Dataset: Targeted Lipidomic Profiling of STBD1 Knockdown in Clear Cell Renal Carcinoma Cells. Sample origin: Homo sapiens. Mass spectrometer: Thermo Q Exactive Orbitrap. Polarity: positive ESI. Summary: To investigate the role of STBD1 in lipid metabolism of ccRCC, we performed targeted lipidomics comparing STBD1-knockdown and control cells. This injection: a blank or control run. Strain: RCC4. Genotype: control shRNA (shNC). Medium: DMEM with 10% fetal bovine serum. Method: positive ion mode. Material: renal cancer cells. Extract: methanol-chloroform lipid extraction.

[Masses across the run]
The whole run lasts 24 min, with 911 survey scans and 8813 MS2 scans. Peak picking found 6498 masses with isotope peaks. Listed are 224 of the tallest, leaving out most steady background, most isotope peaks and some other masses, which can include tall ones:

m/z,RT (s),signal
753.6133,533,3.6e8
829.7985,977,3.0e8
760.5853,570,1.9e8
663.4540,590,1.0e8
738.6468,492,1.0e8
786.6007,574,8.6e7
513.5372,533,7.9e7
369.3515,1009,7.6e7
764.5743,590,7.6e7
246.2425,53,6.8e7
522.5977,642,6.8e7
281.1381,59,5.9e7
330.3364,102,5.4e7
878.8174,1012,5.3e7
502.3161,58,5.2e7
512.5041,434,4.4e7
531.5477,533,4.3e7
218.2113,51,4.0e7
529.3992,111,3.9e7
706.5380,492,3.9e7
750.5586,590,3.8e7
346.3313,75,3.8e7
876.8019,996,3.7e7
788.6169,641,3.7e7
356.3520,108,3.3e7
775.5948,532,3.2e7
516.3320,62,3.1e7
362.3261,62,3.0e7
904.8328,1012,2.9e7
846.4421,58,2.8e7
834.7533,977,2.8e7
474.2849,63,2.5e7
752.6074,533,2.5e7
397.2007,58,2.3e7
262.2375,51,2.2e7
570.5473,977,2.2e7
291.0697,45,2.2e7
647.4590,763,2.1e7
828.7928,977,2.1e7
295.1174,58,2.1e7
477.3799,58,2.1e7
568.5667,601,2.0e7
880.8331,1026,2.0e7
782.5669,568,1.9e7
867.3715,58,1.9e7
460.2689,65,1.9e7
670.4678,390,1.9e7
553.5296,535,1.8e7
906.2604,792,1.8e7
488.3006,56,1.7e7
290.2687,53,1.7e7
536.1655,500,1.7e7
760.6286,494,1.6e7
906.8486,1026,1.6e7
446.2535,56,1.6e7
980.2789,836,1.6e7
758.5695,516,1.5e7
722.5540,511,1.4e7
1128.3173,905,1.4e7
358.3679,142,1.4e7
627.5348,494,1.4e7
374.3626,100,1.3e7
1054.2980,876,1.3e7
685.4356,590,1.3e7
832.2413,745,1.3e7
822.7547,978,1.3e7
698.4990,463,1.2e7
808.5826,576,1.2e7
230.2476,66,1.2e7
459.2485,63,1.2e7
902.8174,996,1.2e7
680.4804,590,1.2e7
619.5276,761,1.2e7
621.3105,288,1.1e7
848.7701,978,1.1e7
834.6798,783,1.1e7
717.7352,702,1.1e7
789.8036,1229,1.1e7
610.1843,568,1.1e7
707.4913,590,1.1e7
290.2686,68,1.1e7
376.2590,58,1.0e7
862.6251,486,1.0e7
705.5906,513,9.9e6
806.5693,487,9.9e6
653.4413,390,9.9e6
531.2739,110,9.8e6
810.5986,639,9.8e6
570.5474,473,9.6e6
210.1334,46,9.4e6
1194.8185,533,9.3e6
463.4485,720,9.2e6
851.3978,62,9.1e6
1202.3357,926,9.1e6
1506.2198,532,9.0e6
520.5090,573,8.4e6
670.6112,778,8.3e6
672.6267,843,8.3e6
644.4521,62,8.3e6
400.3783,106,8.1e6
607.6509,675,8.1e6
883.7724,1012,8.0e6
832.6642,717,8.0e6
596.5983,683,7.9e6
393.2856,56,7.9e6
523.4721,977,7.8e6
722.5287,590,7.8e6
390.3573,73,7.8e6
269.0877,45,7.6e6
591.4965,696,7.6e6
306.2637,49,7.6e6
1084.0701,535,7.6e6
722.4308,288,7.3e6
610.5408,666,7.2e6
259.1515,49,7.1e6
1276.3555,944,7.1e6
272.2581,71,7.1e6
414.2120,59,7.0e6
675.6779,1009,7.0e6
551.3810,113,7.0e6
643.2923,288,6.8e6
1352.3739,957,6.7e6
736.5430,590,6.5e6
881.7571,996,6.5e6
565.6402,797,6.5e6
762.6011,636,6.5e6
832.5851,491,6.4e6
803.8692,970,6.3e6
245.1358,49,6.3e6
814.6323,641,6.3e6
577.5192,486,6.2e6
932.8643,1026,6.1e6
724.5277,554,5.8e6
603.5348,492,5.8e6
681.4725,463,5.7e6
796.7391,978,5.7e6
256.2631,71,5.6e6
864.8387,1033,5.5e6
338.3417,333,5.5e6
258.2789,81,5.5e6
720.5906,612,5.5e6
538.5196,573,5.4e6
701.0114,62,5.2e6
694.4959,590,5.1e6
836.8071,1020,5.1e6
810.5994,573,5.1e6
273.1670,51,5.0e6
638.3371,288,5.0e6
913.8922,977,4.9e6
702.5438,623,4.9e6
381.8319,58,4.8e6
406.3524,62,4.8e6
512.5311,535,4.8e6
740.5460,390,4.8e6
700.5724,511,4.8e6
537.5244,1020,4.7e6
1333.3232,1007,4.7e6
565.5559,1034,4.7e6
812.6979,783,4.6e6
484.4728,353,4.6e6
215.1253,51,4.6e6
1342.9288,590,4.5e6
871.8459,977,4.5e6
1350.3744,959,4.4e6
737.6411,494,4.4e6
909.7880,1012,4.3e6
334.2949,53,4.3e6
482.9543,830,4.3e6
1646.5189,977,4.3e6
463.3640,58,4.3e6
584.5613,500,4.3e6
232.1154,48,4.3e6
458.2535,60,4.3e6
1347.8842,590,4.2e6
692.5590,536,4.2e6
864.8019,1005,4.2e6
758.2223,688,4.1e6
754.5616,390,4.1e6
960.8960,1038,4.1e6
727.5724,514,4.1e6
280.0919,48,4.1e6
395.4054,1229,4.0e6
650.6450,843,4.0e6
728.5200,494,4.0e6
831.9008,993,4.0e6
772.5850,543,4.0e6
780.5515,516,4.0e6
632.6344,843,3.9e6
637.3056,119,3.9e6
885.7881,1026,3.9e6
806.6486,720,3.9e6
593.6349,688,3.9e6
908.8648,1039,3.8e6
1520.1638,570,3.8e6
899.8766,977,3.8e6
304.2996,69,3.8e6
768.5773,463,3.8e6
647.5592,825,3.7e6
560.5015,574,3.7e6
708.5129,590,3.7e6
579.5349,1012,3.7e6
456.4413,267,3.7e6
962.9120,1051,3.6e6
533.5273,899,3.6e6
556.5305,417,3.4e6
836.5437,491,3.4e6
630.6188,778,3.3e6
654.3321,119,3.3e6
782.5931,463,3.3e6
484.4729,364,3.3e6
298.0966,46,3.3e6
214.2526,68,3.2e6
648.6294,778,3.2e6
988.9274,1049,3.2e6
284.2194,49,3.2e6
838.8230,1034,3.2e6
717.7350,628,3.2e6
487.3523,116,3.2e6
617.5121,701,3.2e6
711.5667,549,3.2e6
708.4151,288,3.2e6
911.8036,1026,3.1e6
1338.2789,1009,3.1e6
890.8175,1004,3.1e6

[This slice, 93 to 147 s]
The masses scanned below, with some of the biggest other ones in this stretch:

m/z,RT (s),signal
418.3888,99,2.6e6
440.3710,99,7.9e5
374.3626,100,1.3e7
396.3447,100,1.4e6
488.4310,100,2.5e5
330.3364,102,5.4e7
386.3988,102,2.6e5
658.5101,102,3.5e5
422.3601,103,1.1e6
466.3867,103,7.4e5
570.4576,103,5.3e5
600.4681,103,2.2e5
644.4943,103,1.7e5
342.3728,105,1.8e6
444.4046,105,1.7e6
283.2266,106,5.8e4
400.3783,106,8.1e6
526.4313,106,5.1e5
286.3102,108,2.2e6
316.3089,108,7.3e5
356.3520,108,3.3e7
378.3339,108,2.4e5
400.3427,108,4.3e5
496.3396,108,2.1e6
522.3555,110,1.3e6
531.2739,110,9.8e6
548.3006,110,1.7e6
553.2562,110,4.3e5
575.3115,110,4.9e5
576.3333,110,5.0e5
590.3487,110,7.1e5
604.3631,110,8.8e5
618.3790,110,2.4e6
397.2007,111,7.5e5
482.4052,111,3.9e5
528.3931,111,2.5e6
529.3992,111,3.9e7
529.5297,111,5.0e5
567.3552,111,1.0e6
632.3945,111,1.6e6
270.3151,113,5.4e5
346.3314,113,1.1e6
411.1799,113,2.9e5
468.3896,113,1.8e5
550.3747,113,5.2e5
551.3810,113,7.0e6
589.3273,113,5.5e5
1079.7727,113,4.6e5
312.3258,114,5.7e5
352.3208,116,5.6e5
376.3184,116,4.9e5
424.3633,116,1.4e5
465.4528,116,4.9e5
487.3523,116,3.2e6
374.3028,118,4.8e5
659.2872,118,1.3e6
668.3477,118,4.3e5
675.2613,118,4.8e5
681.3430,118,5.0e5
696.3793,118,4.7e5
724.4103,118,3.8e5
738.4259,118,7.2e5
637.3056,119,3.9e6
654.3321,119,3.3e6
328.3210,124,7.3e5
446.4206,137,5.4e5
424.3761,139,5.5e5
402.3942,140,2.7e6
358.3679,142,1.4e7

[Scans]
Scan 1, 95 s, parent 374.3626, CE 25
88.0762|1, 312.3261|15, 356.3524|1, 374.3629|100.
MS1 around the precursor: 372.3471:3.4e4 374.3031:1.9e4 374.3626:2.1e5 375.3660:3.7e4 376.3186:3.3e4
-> Tentative composition C22H48NO3+. This ion alone may not settle the call.

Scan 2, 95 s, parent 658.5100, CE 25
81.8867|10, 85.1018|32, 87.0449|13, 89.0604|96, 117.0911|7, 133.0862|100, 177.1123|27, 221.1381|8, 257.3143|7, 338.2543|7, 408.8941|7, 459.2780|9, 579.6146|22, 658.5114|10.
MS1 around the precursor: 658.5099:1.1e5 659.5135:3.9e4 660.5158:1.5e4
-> Ion C33H72NO11+, likely [M+NH4]+ of C33H68O11; structure open. Likely class: Organooxygen compounds.
Annotated peaks: 85.1018 C6H13+; 87.0449 C4H7O2+; 89.0604 C4H9O2+; 117.0911 C6H13O2+; 133.0862 C6H13O3+; 177.1123 C8H17O4+; 658.5114 C33H72NO11+ (precursor)
Chance of each structure for C33H68O11 [M+NH4]+: 0.22 C13-Alcohol-10-ethoxylate, CCCCCCCCCCCCCOCCOCCOCCOCCOCCOCCOCCOCCOCCOCCO; 0.20 CCCCCCCCCCCC(C)OCCOCCOCCOCCOCCOCCOCCOCCOCCOCCO; 0.05 CC(C)CCCCCCCCCCOCCOCCOCCOCCOCCOCCOCCOCCOCCOCCO; 0.53 something else

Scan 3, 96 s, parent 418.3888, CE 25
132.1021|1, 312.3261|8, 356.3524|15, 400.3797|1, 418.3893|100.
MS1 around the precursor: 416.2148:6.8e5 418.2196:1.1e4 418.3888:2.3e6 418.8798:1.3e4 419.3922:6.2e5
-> The ion is C24H52NO4+. A better scan would help confirm this.

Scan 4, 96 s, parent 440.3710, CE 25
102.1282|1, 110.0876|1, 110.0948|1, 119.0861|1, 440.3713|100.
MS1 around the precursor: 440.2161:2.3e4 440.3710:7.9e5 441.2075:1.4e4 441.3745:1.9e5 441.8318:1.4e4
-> Tentatively CCCCCCCCCCCCCCCCN(CCOCCO)CCOCCO or a related isomer (C24H51NO4, [M+Na]+). This ion alone may not settle the call.
Annotated peaks: 102.1282 C6H16N+; 110.0948 C5H13NNa+; 119.0861 C9H11+; 440.3713 C24H51NNaO4+ (precursor)

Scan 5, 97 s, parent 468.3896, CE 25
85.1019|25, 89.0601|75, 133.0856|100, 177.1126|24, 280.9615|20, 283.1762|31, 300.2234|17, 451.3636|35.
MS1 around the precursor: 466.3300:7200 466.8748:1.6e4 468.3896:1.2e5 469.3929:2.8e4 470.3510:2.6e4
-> Ion C24H54NO7+, likely [M+NH4]+ of C24H50O7; structure open.

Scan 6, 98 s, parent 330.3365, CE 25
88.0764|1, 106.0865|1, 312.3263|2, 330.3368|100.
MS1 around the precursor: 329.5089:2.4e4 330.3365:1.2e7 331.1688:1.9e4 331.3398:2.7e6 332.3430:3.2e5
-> The ion is C20H44NO2+.

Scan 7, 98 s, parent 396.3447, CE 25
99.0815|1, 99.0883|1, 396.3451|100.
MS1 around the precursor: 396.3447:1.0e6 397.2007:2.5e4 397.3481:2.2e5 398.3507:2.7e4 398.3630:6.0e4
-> Ion C22H47NNaO3+, likely [M+Na]+ of C22H47NO3; structure open. This ion alone may not settle the call.
Annotated peaks: 99.0815 C6H11O+; 396.3451 C22H47NNaO3+ (precursor)

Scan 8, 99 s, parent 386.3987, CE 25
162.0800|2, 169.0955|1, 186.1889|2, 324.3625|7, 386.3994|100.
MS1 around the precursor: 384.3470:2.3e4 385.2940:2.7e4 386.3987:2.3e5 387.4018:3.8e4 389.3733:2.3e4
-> Tentative composition C24H52NO2+. A better scan would help confirm this.

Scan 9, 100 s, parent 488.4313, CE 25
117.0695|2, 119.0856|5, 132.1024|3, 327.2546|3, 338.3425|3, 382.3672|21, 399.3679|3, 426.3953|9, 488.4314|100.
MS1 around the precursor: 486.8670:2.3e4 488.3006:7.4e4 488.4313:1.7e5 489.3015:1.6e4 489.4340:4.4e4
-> Tentative composition C28H58NO5+. A better scan would help confirm this.

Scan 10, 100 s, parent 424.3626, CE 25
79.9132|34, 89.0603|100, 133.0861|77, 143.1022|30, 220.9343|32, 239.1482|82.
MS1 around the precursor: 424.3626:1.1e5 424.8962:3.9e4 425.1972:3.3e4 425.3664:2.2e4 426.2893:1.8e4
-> Tentative composition C22H50NO6+. A better scan would help confirm this.

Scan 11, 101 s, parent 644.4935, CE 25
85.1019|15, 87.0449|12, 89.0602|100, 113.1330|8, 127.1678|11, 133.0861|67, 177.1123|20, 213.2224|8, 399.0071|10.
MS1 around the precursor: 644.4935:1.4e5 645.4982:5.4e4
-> Ion C32H70NO11+, likely [M+NH4]+ of C32H66O11; structure open. Likely class: Organooxygen compounds.
Annotated peaks: 85.1019 C6H13+; 87.0449 C4H7O2+; 89.0602 C4H9O2+; 113.1330 C8H17+; 133.0861 C6H13O3+; 177.1123 C8H17O4+; 213.2224 C14H29O+
Chance of each structure for C32H66O11 [M+NH4]+: 0.37 CCCCCCCCCCCCOCCOCCOCCOCCOCCOCCOCCOCCOCCOCCO; 0.06 CC(C)CC(C)CC(CC(C)C)OCCOCCOCCOCCOCCOCCOCCOCCOCCOCCO; 0.04 CCCCCCCCCCC(C)OCCOCCOCCOCCOCCOCCOCCOCCOCCOCCO (in silico); 0.53 something else

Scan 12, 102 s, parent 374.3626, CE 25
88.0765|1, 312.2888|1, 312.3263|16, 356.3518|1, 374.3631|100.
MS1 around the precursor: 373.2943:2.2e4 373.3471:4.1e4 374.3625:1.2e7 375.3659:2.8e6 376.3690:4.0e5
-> Comes out with scan 7, and the two masses fit one molecule, C22H47NO3, as [M+Na]+ there and [M+H]+ here. So this ion is probably C22H48NO3+.

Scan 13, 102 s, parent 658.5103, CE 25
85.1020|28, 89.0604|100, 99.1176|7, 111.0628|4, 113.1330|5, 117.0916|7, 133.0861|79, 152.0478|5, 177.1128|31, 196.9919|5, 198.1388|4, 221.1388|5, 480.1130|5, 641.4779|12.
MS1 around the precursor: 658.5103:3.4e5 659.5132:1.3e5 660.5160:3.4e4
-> Tentatively C13-Alcohol-10-ethoxylate, CCCCCCCCCCCCCOCCOCCOCCOCCOCCOCCOCCOCCOCCOCCO or a related isomer (C33H68O11, [M+NH4]+). Likely class: Organooxygen compounds.
Annotated peaks: 85.1020 C6H13+; 89.0604 C4H9O2+; 99.1176 C7H15+; 113.1330 C8H17+; 117.0916 C6H13O2+; 133.0861 C6H13O3+; 177.1128 C8H17O4+; 221.1388 C10H21O5+
Chance of each structure for C33H68O11 [M+NH4]+: 0.41 C13-Alcohol-10-ethoxylate, CCCCCCCCCCCCCOCCOCCOCCOCCOCCOCCOCCOCCOCCOCCO; 0.05 CC(C)CCCCCCCCCCOCCOCCOCCOCCOCCOCCOCCOCCOCCOCCO; 0.54 something else

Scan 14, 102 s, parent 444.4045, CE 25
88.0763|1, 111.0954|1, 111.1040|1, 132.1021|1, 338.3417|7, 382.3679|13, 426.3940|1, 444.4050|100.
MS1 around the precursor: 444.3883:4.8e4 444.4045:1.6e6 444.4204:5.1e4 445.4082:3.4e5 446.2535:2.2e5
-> The ion is C26H54NO4+. A better scan would help confirm this.

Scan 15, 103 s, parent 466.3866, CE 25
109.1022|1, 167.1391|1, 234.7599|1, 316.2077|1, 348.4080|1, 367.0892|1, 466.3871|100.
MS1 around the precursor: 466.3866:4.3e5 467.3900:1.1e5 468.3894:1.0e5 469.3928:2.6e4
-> The ion is C26H53NNaO4+. This ion alone may not settle the call.

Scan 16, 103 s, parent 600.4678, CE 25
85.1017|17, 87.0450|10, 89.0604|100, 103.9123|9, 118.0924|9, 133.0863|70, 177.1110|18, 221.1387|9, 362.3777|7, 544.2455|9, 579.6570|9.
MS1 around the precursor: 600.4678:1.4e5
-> [M+NH4]+ of C30H62O10; probably Polidocanol, CCCCCCCCCCCCOCCOCCOCCOCCOCCOCCOCCOCCOCCO or a near isomer.
Annotated peaks: 85.1017 C6H13+; 87.0450 C4H7O2+; 89.0604 C4H9O2+; 133.0863 C6H13O3+; 221.1387 C10H21O5+

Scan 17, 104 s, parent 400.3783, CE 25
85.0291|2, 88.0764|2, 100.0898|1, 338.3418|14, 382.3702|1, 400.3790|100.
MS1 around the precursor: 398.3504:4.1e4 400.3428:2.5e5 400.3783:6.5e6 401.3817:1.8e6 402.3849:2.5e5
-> Tentative composition C24H50NO3+. A better scan would help confirm this.

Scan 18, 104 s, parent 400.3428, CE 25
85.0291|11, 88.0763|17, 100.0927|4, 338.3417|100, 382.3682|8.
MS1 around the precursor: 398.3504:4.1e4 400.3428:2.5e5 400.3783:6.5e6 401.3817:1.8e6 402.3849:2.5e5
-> Fragments with one fitting formula: 88.0763 C4H10NO+, 85.0291 C4H5O2+. The spectrum may be mixed.

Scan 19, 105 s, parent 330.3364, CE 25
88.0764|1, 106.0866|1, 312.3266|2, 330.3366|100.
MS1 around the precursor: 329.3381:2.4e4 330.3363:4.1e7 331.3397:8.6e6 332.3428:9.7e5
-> The ion is C20H44NO2+.

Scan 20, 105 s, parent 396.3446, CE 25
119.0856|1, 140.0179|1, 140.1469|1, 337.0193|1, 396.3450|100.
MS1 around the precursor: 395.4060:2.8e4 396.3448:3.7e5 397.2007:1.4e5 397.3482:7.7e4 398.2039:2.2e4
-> The ion is C22H47NNaO3+. This ion alone may not settle the call.

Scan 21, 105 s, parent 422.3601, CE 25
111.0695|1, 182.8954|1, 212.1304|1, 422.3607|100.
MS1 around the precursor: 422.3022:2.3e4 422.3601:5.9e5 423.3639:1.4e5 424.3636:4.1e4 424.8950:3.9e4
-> Tentative composition C24H49NNaO3+. This ion alone may not settle the call.

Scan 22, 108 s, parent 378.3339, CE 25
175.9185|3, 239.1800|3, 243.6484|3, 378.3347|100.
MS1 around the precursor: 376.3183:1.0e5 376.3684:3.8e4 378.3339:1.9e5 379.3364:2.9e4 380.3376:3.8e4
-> The ion is C22H45NNaO2+. This ion alone may not settle the call.

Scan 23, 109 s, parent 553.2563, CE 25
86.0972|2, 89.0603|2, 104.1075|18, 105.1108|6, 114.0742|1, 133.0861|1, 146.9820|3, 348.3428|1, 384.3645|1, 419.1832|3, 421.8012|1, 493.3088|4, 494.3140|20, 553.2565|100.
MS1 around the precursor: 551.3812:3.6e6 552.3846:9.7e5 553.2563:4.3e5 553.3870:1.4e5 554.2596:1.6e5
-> Fragments with one fitting formula: 104.1075 C5H14NO+, 89.0603 C4H9O2+, 86.0972 C5H12N+. Commonly read as 104.1075 (choline), though other structures fit.

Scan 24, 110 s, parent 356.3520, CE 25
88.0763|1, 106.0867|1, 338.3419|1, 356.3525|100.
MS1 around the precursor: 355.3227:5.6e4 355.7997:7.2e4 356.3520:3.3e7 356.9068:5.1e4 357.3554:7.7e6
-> The ion is C22H46NO2+.
Annotated peaks: 88.0763 C4H10NO+; 106.0867 C4H12NO2+; 356.3525 C22H46NO2+ (precursor)

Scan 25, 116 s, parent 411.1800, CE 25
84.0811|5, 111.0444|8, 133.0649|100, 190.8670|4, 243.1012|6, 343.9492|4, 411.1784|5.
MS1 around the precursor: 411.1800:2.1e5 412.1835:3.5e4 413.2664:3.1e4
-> Ion C24H27O6+, likely [M+H]+ of C24H26O6; structure open. A better scan would help confirm this.
Annotated peaks: 111.0444 C6H7O2+; 133.0649 C9H9O+; 411.1784 C24H27O6+ (precursor)
Chance of each structure for C24H26O6 [M+H]+: 0.31 CCc1ccc(C(=O)OC2COC3C(OC(=O)c4ccc(CC)cc4)COC23)cc1; 0.69 something else

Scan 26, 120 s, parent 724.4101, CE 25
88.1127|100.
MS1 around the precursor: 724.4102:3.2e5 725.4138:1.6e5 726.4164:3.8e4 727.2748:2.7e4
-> Fragments with one fitting formula: 88.1127 C5H14N+. Formula candidates: C34H62NO15+, score 0.10.

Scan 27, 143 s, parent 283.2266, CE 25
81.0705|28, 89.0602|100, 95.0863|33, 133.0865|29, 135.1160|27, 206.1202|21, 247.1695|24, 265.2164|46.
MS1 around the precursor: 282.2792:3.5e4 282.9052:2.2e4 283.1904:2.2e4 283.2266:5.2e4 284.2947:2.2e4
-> Ion C17H31O3+, likely [M+H]+ of C17H30O3; structure open. The spectrum may be mixed.
Annotated peaks: 81.0705 C6H9+; 95.0863 C7H11+

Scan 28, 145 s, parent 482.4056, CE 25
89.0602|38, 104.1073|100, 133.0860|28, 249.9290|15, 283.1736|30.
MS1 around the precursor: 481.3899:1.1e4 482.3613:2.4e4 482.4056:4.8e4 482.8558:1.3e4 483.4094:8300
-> Tentative composition C25H56NO7+. A better scan would help confirm this.

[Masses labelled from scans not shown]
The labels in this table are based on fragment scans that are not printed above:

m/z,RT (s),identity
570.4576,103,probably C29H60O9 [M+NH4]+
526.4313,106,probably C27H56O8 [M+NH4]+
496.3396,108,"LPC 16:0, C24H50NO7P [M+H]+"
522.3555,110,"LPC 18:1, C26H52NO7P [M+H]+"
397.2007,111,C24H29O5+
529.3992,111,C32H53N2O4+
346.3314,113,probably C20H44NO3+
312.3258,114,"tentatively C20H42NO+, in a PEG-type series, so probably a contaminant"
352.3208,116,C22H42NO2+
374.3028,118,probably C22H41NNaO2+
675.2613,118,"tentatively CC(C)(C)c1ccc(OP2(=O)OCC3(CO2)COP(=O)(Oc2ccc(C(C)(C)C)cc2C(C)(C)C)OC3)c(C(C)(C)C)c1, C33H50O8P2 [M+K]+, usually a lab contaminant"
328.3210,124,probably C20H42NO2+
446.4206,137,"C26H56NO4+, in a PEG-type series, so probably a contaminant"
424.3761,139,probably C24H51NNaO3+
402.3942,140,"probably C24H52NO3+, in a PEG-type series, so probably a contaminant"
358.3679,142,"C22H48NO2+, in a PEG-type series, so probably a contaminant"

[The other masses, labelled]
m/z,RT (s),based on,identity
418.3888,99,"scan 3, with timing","probably [M+H]+ of the molecule that gives 440.3710 (tentatively CCCCCCCCCCCCCCCCN(CCOCCO)CCOCCO or an isomer), usually a lab contaminant"
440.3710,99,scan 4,"tentatively CCCCCCCCCCCCCCCCN(CCOCCO)CCOCCO or an isomer, C24H51NO4 [M+Na]+, usually a lab contaminant"
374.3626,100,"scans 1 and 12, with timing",probably [M+H]+ of the molecule that gives 396.3447 (C22H47NO3)
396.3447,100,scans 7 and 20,probably C22H47NO3 [M+Na]+
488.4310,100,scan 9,"tentatively C28H58NO5+, in a PEG-type series, so probably a contaminant"
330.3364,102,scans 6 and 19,"C20H44NO2+, in a PEG-type series, so probably a contaminant"
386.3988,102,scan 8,tentatively C24H52NO2+
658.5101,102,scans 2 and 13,"tentatively C13-Alcohol-10-ethoxylate or an isomer, C33H68O11 [M+NH4]+, usually a lab contaminant"
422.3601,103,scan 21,tentatively C24H49NNaO3+
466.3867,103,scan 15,probably C26H53NNaO4+
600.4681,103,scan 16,"likely Polidocanol or an isomer, C30H62O10 [M+NH4]+, usually a lab contaminant"
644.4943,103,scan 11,probably C32H66O11 [M+NH4]+
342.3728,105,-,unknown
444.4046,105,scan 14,"probably C26H54NO4+, in a PEG-type series, so probably a contaminant"
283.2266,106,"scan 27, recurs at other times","probably C17H30O3 [M+H]+ (the spectrum may be mixed) (perhaps background, or a peak's tail)"
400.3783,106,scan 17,"tentatively C24H50NO3+, in a PEG-type series, so probably a contaminant"
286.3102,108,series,"probably an ethoxylated polymer, in a series with steps of C2H4O"
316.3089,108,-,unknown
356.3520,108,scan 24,"C22H46NO2+, in a PEG-type series, so probably a contaminant"
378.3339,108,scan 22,probably C22H45NNaO2+
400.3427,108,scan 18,unknown
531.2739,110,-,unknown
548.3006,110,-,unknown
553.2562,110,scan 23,unknown
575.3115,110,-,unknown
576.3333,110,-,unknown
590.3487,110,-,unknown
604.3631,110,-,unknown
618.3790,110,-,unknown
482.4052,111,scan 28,tentatively C25H56NO7+
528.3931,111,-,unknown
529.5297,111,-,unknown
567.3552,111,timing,probably [M+K]+ of the molecule that gives 529.3992 (C32H52N2O4)
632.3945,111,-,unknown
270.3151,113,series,"probably an ethoxylated polymer, in a series with steps of C2H4O"
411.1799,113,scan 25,probably C24H26O6 [M+H]+
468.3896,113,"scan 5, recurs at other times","probably C24H50O7 [M+NH4]+ (perhaps background, or a peak's tail)"
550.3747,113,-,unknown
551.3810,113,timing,probably [M+Na]+ of the molecule that gives 529.3992 (C32H52N2O4)
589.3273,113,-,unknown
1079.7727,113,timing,probably [2M+Na]+ of the molecule that gives 529.3992 (C32H52N2O4)
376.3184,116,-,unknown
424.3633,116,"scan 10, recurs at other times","tentatively C22H50NO6+ (perhaps background, or a peak's tail)"
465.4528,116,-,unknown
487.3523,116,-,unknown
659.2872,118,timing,"probably [M+Na]+ of the molecule that gives 675.2613 (C33H50O8P2), usually a lab contaminant"
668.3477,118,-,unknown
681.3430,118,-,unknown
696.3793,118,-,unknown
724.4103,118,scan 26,unknown
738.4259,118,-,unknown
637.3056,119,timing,"probably [M+H]+ of the molecule that gives 675.2613 (C33H50O8P2), usually a lab contaminant"
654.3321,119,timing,"probably [M+NH4]+ of the molecule that gives 675.2613 (C33H50O8P2), usually a lab contaminant"

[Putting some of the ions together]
- At 99 s, 2 masses probably come from one molecule, tentatively CCCCCCCCCCCCCCCCN(CCOCCO)CCOCCO or an isomer (C24H51NO4), usually a lab contaminant: 440.3710 [M+Na]+ and 418.3888 [M+H]+.
- At 100 s, 2 masses probably come from one molecule, C22H47NO3: 396.3447 [M+Na]+ and 374.3626 [M+H]+.
- At 111 s, 4 masses probably come from one molecule, C32H52N2O4: 529.3992 [M+H]+, 551.3810 [M+Na]+, 567.3552 [M+K]+ and 1079.7727 [2M+Na]+.
- At 118 s, 4 masses probably come from one molecule, tentatively CC(C)(C)c1ccc(OP2(=O)OCC3(CO2)COP(=O)(Oc2ccc(C(C)(C)C)cc2C(C)(C)C)OC3)c(C(C)(C)C)c1 (C33H50O8P2), usually a lab contaminant: 675.2613 [M+K]+, 637.3056 [M+H]+, 659.2872 [M+Na]+ and 654.3321 [M+NH4]+.